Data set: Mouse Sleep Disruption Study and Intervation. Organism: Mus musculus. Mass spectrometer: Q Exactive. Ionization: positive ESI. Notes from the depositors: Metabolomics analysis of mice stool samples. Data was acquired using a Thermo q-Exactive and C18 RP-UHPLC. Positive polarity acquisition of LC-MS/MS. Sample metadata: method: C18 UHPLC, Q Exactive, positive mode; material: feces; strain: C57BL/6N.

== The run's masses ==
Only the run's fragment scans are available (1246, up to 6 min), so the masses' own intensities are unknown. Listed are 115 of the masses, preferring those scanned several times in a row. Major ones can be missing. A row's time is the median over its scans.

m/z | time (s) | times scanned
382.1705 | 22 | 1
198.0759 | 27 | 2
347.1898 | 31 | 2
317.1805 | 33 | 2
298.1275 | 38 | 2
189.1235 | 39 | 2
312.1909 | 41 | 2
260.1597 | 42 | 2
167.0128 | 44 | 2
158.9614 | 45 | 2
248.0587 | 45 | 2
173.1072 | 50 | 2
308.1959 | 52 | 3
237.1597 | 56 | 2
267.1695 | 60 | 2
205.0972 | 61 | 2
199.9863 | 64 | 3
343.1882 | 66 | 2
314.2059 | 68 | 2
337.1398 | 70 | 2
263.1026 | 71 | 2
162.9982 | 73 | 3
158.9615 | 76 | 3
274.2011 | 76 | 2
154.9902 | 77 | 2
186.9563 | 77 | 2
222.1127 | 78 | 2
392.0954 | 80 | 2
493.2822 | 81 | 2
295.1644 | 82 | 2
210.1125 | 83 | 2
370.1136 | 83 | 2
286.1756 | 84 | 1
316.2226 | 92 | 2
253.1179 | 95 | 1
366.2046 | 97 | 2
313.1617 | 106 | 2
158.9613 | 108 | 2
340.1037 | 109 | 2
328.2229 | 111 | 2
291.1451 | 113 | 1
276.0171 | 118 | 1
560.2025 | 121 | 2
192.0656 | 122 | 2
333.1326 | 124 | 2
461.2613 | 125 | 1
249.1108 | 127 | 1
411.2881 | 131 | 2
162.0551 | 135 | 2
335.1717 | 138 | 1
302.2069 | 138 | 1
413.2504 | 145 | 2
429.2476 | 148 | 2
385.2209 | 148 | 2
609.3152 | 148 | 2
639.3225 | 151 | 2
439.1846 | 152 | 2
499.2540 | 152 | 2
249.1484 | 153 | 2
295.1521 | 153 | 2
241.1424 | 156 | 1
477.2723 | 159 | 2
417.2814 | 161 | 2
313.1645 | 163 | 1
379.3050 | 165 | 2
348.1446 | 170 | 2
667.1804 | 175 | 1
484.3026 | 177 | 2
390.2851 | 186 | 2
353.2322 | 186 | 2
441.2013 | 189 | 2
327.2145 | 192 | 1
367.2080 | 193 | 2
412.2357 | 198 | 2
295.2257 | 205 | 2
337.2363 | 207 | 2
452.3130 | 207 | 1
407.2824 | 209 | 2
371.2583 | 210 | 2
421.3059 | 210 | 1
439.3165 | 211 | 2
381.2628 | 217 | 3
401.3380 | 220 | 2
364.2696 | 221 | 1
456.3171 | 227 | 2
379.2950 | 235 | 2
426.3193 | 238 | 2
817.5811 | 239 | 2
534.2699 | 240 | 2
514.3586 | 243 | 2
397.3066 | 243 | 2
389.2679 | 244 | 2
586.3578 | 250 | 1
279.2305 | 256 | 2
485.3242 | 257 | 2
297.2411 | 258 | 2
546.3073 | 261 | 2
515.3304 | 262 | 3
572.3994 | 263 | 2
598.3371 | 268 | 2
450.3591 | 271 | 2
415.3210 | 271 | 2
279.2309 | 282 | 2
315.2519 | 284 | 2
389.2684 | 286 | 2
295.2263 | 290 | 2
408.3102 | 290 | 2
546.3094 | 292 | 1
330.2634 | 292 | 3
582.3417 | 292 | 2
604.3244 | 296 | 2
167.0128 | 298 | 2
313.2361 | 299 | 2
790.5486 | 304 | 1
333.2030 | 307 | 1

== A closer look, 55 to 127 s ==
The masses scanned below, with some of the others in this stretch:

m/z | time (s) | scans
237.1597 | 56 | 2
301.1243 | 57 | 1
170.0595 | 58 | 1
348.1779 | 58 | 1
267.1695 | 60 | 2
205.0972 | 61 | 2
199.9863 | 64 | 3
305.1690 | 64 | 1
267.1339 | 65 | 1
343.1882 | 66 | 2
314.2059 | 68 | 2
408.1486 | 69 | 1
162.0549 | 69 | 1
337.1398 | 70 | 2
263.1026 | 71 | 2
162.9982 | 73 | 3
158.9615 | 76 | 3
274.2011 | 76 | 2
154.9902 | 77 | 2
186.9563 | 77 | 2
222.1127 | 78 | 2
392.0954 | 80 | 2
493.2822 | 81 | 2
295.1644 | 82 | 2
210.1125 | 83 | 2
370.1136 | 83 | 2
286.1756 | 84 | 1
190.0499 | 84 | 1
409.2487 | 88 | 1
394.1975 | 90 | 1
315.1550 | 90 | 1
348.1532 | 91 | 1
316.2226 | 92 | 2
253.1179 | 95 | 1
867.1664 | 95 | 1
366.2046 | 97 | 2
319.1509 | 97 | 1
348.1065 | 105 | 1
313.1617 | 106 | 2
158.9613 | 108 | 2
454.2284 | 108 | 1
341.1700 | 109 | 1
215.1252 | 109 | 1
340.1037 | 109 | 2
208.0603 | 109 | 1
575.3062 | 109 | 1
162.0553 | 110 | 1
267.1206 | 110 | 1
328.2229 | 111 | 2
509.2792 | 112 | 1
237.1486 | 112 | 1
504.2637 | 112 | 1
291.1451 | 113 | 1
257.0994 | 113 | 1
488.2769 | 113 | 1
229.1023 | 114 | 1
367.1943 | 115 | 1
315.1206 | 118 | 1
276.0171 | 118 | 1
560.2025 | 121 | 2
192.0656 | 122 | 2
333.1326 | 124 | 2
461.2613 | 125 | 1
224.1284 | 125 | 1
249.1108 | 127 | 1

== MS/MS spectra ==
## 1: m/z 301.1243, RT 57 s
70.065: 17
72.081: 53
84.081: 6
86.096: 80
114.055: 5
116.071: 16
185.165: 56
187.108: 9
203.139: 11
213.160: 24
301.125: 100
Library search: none. Formula: undetermined. By mass alone: 86.096 C5H12N+, 84.081 C5H10N+, 72.081 C4H10N+, 70.065 C4H8N+.

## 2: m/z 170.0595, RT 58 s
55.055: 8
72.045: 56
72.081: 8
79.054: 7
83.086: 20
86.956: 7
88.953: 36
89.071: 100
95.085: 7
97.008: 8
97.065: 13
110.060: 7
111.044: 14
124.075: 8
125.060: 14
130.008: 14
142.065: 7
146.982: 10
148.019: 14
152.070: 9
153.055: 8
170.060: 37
Tentative composition C11H8NO+. May be an in-source fragment. Some main peaks are unassigned, so the spectrum may be mixed.

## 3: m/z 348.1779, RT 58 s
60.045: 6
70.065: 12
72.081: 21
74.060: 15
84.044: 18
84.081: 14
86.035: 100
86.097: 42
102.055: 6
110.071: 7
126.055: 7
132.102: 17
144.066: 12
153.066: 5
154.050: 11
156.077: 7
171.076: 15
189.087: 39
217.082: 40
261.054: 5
Ion C14H26N3O7+, likely [M+H]+ of C14H25N3O7; structure open. This scan alone may not settle the call. Confidence 0.89.
Peak assignments:
60.045 C2H6NO+
70.065 C4H8N+
72.081 C4H10N+
74.060 C3H8NO+
84.044 C4H6NO+
84.081 C5H10N+
86.097 C5H12N+
102.055 C4H8NO2+
110.071 C5H8N3+
126.055 C6H8NO2+
132.102 C6H14NO2+
144.066 C6H10NO3+
153.066 C7H9N2O2+
154.050 C7H8NO3+
156.077 C6H10N3O2+
171.076 C7H11N2O3+
189.087 C7H13N2O4+
217.082 C8H13N2O5+
Candidates for C14H25N3O7 [M+H]+, with the chance of each:
Asp-Thr-Leu, CC(C)CC(NC(=O)C(NC(=O)C(N)CC(=O)O)C(C)O)C(=O)O: 8%
Asp-Thr-Ile, CCC(C)C(NC(=O)C(NC(=O)C(N)CC(=O)O)C(C)O)C(=O)O: 7%
something else: 85%

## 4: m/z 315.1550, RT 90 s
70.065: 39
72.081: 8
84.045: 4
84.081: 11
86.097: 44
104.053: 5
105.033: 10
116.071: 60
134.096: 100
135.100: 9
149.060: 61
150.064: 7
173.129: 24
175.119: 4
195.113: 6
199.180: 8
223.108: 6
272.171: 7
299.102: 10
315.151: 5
Ion C14H23N2O6+, likely [M+H]+ of C14H22N2O6; structure open. Confidence 0.78.
Peak assignments:
70.065 C4H8N+
72.081 C4H10N+
84.045 C4H6NO+
84.081 C5H10N+
86.097 C5H12N+
105.033 C7H5O+
116.071 C5H10NO2+
134.096 C9H12N+
149.060 C9H9O2+
173.129 C8H17N2O2+
195.113 C10H15N2O2+
199.180 C11H23N2O+
223.108 C11H15N2O3+ (C3H8O3 lost)

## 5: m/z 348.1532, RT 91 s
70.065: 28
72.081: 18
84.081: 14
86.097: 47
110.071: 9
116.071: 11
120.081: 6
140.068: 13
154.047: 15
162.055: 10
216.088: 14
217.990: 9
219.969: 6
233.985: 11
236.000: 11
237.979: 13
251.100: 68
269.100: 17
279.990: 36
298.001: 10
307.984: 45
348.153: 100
Tentative composition C15H23N3NaO5+. This ion alone may not settle the call. Confidence 0.68.
Peak assignments:
70.065 C4H8N+
72.081 C4H10N+
84.081 C5H10N+
86.097 C5H12N+
110.071 C5H8N3+
116.071 C5H10NO2+
120.081 C8H10N+
140.068 C5H11NNaO2+
154.047 C5H9NNaO3+
162.055 C9H8NO2+
216.088 C9H14NO5+
251.100 C10H16N2NaO4+ (C5H7NO lost)
348.153 C15H23N3NaO5+ precursor

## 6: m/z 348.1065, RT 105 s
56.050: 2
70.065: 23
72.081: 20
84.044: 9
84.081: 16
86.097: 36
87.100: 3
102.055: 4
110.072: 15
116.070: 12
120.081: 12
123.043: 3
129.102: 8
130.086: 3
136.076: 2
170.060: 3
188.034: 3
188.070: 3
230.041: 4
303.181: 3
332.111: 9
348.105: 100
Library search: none. Formula candidates: C17H18NO7+ 0.74. If C17H18NO7+: assigned product ions: 188.070 C11H10NO2+, 188.034 C10H6NO3+, 170.060 C11H8NO+, 136.076 C8H10NO+, 130.086 C6H12NO2+, 123.043 C7H7O2+, 120.081 C8H10N+, 116.070 C5H10NO2+, 102.055 C4H8NO2+, 86.097 C5H12N+, 84.081 C5H10N+, 84.044 C4H6NO+, 72.081 C4H10N+, 70.065 C4H8N+, 56.050 C3H6N+.

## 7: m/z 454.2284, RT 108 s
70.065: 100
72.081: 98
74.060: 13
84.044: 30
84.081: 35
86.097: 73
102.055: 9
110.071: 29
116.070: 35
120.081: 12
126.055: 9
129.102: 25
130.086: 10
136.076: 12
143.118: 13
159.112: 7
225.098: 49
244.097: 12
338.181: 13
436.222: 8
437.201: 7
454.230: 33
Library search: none. Formula: undetermined. By mass alone: 120.081 C8H10N+, 116.070 C5H10NO2+, 102.055 C4H8NO2+, 86.097 C5H12N+, 84.081 C5H10N+, 84.044 C4H6NO+, 74.060 C3H8NO+, 72.081 C4H10N+, 70.065 C4H8N+.

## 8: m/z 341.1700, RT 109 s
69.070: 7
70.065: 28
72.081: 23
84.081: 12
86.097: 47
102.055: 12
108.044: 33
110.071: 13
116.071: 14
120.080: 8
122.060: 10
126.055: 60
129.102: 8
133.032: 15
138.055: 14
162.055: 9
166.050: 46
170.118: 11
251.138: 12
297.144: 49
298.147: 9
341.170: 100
Ion formula C16H25N2O6+; adduct and structure open. This scan alone may not settle the call. Confidence 0.92.
Peak assignments:
69.070 C5H9+
70.065 C4H8N+
72.081 C4H10N+
84.081 C5H10N+
86.097 C5H12N+
102.055 C4H8NO2+
108.044 C6H6NO+
116.071 C5H10NO2+
120.080 C8H10N+
122.060 C7H8NO+
126.055 C6H8NO2+
129.102 C6H13N2O+
138.055 C7H8NO2+
162.055 C9H8NO2+
166.050 C8H8NO3+
170.118 C9H16NO2+
251.138 C13H19N2O3+ (C3H6O3 lost)
297.144 C14H21N2O5+ (C2H4O lost)
341.170 C16H25N2O6+ precursor

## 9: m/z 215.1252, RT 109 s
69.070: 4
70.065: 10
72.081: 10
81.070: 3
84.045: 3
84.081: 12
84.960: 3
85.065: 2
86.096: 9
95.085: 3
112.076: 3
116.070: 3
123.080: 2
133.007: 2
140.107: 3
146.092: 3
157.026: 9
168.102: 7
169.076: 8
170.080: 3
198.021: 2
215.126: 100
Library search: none. Formula: undetermined. By mass alone: 86.096 C5H12N+, 84.081 C5H10N+, 72.081 C4H10N+, 70.065 C4H8N+.

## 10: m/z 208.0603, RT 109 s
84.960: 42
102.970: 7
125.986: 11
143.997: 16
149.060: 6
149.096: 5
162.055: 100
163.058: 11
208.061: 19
Ion C10H10NO4+, likely [M+H]+ of C10H9NO4; structure open. Confidence 0.88.
Peak assignments:
149.060 C9H9O2+ (CHNO2 lost)
162.055 C9H8NO2+ (CH2O2 lost)
208.061 C10H10NO4+ precursor

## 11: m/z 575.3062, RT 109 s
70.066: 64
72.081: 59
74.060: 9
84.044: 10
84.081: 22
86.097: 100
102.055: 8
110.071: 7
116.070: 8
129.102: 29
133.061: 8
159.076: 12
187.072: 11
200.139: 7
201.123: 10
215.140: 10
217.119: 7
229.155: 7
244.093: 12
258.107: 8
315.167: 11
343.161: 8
Ion C24H43N6O10+, likely [M+H]+ of C24H42N6O10; structure open. This scan alone may not settle the call. Confidence 0.77.
Peak assignments:
70.066 C4H8N+
72.081 C4H10N+
74.060 C3H8NO+
84.044 C4H6NO+
84.081 C5H10N+
86.097 C5H12N+
102.055 C4H8NO2+
110.071 C5H8N3+
116.070 C5H10NO2+
129.102 C6H13N2O+
133.061 C4H9N2O3+
159.076 C6H11N2O3+
200.139 C9H18N3O2+
201.123 C9H17N2O3+
215.140 C10H19N2O3+
229.155 C11H21N2O3+
244.093 C9H14N3O5+

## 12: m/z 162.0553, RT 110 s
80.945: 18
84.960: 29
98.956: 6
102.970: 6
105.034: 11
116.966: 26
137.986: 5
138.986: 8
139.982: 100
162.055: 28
Ion formula C9H8NO2+; adduct and structure open. May be an in-source fragment. Some main peaks are unassigned, so the spectrum may be mixed.

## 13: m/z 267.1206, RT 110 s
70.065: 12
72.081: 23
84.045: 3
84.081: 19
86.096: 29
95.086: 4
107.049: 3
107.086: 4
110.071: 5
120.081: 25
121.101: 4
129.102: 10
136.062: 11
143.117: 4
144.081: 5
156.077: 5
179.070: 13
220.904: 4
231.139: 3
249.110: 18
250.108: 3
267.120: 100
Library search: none. Formula: undetermined. Mass differences fit H2O to 249.110. By mass alone: 144.081 C10H10N+, 121.101 C9H13+, 120.081 C8H10N+, 107.086 C8H11+, 95.086 C7H11+, 86.096 C5H12N+, 84.081 C5H10N+, 84.045 C4H6NO+, 72.081 C4H10N+, 70.065 C4H8N+.

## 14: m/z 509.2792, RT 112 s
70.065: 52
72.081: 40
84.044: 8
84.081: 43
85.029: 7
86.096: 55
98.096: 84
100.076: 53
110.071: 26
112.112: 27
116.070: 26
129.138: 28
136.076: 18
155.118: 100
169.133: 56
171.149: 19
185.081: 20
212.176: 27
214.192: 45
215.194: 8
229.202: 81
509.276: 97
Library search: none. Formula: undetermined. By mass alone: 129.138 C7H17N2+, 116.070 C5H10NO2+, 112.112 C7H14N+, 98.096 C6H12N+, 86.096 C5H12N+, 85.029 C4H5O2+, 84.081 C5H10N+, 84.044 C4H6NO+, 72.081 C4H10N+, 70.065 C4H8N+.

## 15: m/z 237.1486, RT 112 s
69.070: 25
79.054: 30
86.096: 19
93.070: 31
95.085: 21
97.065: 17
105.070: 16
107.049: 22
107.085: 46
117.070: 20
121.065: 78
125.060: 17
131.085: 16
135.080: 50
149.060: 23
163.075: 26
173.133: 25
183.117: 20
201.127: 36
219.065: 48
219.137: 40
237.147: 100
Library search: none. Formula: undetermined. Mass differences fit H2O to 219.137, 2 H2O to 201.127, 3 H2O to 183.117, CH2O2 + H2O to 173.133. By mass alone: 173.133 C13H17+, 131.085 C10H11+, 117.070 C9H9+, 107.085 C8H11+, 105.070 C8H9+, 95.085 C7H11+, 93.070 C7H9+, 86.096 C5H12N+, 79.054 C6H7+, 69.070 C5H9+.

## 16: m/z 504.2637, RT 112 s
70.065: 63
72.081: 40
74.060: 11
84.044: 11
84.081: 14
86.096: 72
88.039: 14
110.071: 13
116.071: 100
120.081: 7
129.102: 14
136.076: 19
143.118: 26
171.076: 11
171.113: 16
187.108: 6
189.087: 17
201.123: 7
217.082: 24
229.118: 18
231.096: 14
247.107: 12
Tentative composition C21H38N5O9+. Confidence 0.59.
Peak assignments:
70.065 C4H8N+
72.081 C4H10N+
74.060 C3H8NO+
84.044 C4H6NO+
84.081 C5H10N+
86.096 C5H12N+
88.039 C3H6NO2+
110.071 C5H8N3+
116.071 C5H10NO2+
120.081 C8H10N+
129.102 C6H13N2O+
136.076 C8H10NO+
143.118 C7H15N2O+
171.076 C7H11N2O3+
171.113 C8H15N2O2+
187.108 C8H15N2O3+
189.087 C7H13N2O4+
201.123 C9H17N2O3+
217.082 C8H13N2O5+
229.118 C10H17N2O4+
247.107 C13H15N2O3+

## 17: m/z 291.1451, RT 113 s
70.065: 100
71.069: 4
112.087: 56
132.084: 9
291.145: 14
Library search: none. Formula candidates: C14H19N4O3+ 0.74. The first would be C14H18N4O3 as [M+H]+. If C14H19N4O3+: assigned product ions: 112.087 C5H10N3+, 70.065 C4H8N+.

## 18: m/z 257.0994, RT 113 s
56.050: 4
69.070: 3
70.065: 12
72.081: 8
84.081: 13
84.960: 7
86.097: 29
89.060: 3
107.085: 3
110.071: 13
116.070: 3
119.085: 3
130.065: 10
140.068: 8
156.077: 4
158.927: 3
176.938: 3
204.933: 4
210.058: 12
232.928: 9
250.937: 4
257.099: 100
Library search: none. Formula: undetermined. By mass alone: 130.065 C9H8N+, 119.085 C9H11+, 116.070 C5H10NO2+, 107.085 C8H11+, 89.060 C4H9O2+, 86.097 C5H12N+, 84.081 C5H10N+, 72.081 C4H10N+, 70.065 C4H8N+, 69.070 C5H9+, 56.050 C3H6N+.

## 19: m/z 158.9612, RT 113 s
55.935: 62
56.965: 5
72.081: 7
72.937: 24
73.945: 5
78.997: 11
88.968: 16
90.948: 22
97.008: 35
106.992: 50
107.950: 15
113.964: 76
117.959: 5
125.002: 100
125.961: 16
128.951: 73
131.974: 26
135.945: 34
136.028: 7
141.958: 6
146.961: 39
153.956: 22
Reads as inorganic or metal-containing ion. Confidence 0.80.

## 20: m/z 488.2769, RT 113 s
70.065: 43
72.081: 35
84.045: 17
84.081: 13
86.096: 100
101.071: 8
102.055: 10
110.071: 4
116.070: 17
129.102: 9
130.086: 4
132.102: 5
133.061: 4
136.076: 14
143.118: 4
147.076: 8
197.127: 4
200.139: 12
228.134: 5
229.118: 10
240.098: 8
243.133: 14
Tentative composition C22H44NNaO7P+. This spectrum alone may not be enough to confirm it. Confidence 0.55.
Peak assignments:
70.065 C4H8N+
72.081 C4H10N+
84.045 C4H6NO+
84.081 C5H10N+
86.096 C5H12N+
102.055 C4H8NO2+
116.070 C5H10NO2+
130.086 C6H12NO2+
132.102 C6H14NO2+
136.076 C8H10NO+

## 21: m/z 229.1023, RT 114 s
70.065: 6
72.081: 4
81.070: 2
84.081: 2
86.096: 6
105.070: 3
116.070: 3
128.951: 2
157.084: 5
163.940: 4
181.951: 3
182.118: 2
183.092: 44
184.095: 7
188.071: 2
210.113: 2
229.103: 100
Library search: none. Formula: undetermined. By mass alone: 116.070 C5H10NO2+, 105.070 C8H9+, 86.096 C5H12N+, 84.081 C5H10N+, 72.081 C4H10N+, 70.065 C4H8N+.

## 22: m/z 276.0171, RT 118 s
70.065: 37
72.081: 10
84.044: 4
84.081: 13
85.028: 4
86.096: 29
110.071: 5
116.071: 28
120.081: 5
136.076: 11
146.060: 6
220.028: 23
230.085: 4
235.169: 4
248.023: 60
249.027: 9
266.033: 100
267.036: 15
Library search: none. Formula: undetermined. Mass differences fit CO to 248.023. By mass alone: 72.081 C4H10N+, 70.065 C4H8N+.

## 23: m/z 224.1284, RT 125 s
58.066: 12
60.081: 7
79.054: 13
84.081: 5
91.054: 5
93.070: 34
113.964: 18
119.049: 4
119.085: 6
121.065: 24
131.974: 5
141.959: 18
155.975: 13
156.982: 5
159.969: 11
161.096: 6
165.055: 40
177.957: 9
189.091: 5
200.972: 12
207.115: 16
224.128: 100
Ion formula C12H18NO3+; adduct and structure open. Confidence 1.00.
Peak assignments:
58.066 C3H8N+
60.081 C3H10N+
79.054 C6H7+
84.081 C5H10N+
91.054 C7H7+
93.070 C7H9+
119.049 C8H7O+
119.085 C9H11+
121.065 C8H9O+
161.096 C11H13O+ (CH5NO2 lost)
165.055 C9H9O3+ (C3H9N lost)
189.091 C12H13O2+ (H2O + NH3 lost)
224.128 C12H18NO3+ precursor

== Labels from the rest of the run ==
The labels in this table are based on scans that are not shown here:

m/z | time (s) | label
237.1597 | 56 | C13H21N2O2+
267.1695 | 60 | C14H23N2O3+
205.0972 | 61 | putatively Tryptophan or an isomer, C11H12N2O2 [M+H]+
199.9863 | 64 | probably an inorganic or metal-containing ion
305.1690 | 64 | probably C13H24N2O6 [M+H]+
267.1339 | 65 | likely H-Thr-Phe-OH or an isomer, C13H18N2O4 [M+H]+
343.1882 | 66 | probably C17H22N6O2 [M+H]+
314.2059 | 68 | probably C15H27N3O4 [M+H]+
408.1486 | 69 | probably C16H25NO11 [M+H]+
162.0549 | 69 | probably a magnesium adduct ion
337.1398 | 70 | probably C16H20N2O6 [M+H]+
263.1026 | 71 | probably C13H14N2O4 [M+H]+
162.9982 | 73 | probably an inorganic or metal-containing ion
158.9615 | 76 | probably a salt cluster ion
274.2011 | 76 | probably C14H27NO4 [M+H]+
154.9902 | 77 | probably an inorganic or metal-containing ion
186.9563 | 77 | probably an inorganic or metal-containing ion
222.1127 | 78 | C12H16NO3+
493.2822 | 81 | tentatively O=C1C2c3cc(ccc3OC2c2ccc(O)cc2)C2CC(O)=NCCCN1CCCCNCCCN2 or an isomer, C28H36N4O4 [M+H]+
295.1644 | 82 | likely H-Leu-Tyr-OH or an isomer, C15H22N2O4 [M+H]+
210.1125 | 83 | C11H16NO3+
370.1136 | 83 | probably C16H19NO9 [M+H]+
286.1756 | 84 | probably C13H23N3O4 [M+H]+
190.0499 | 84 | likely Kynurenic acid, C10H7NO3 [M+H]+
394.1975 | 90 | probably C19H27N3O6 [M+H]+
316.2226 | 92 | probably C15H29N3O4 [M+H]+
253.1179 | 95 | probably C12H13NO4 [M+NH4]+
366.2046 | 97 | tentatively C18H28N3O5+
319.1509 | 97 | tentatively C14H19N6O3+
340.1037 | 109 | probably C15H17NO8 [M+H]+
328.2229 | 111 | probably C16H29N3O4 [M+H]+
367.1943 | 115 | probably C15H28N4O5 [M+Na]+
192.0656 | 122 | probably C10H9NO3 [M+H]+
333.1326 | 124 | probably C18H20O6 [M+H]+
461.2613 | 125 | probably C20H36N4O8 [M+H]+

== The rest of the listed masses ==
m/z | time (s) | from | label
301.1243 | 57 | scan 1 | unassigned
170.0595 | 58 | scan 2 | tentatively C11H8NO+ (the spectrum may be mixed)
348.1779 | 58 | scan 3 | probably C14H25N3O7 [M+H]+
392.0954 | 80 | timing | probably [M+Na]+ of the molecule that gives 370.1136 (C16H19NO9)
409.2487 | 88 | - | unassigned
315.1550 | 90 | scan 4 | probably C14H22N2O6 [M+H]+
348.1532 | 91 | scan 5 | tentatively C15H23N3NaO5+
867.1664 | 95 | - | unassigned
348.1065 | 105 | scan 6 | unassigned
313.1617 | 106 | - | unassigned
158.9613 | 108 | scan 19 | probably an inorganic or metal-containing ion
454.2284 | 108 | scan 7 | unassigned
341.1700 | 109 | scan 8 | probably C16H25N2O6+
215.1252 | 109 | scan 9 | unassigned
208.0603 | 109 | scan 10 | probably C10H9NO4 [M+H]+
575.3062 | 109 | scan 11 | probably C24H42N6O10 [M+H]+
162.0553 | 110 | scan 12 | probably C9H8NO2+ (the spectrum may be mixed)
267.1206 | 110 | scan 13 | unassigned
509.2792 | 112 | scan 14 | unassigned
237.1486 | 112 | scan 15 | unassigned
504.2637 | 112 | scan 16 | tentatively C21H38N5O9+
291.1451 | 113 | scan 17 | unassigned
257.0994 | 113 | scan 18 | unassigned
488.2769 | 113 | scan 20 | tentatively C22H44NNaO7P+
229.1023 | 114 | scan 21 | unassigned
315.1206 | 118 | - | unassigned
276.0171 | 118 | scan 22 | unassigned
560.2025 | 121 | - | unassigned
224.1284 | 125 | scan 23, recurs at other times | C12H18NO3+ (perhaps background, or a peak's tail)
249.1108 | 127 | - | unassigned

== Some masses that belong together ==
- At 83 s, 2 masses probably come from one molecule, C16H19NO9: 370.1136 [M+H]+ and 392.0954 [M+Na]+.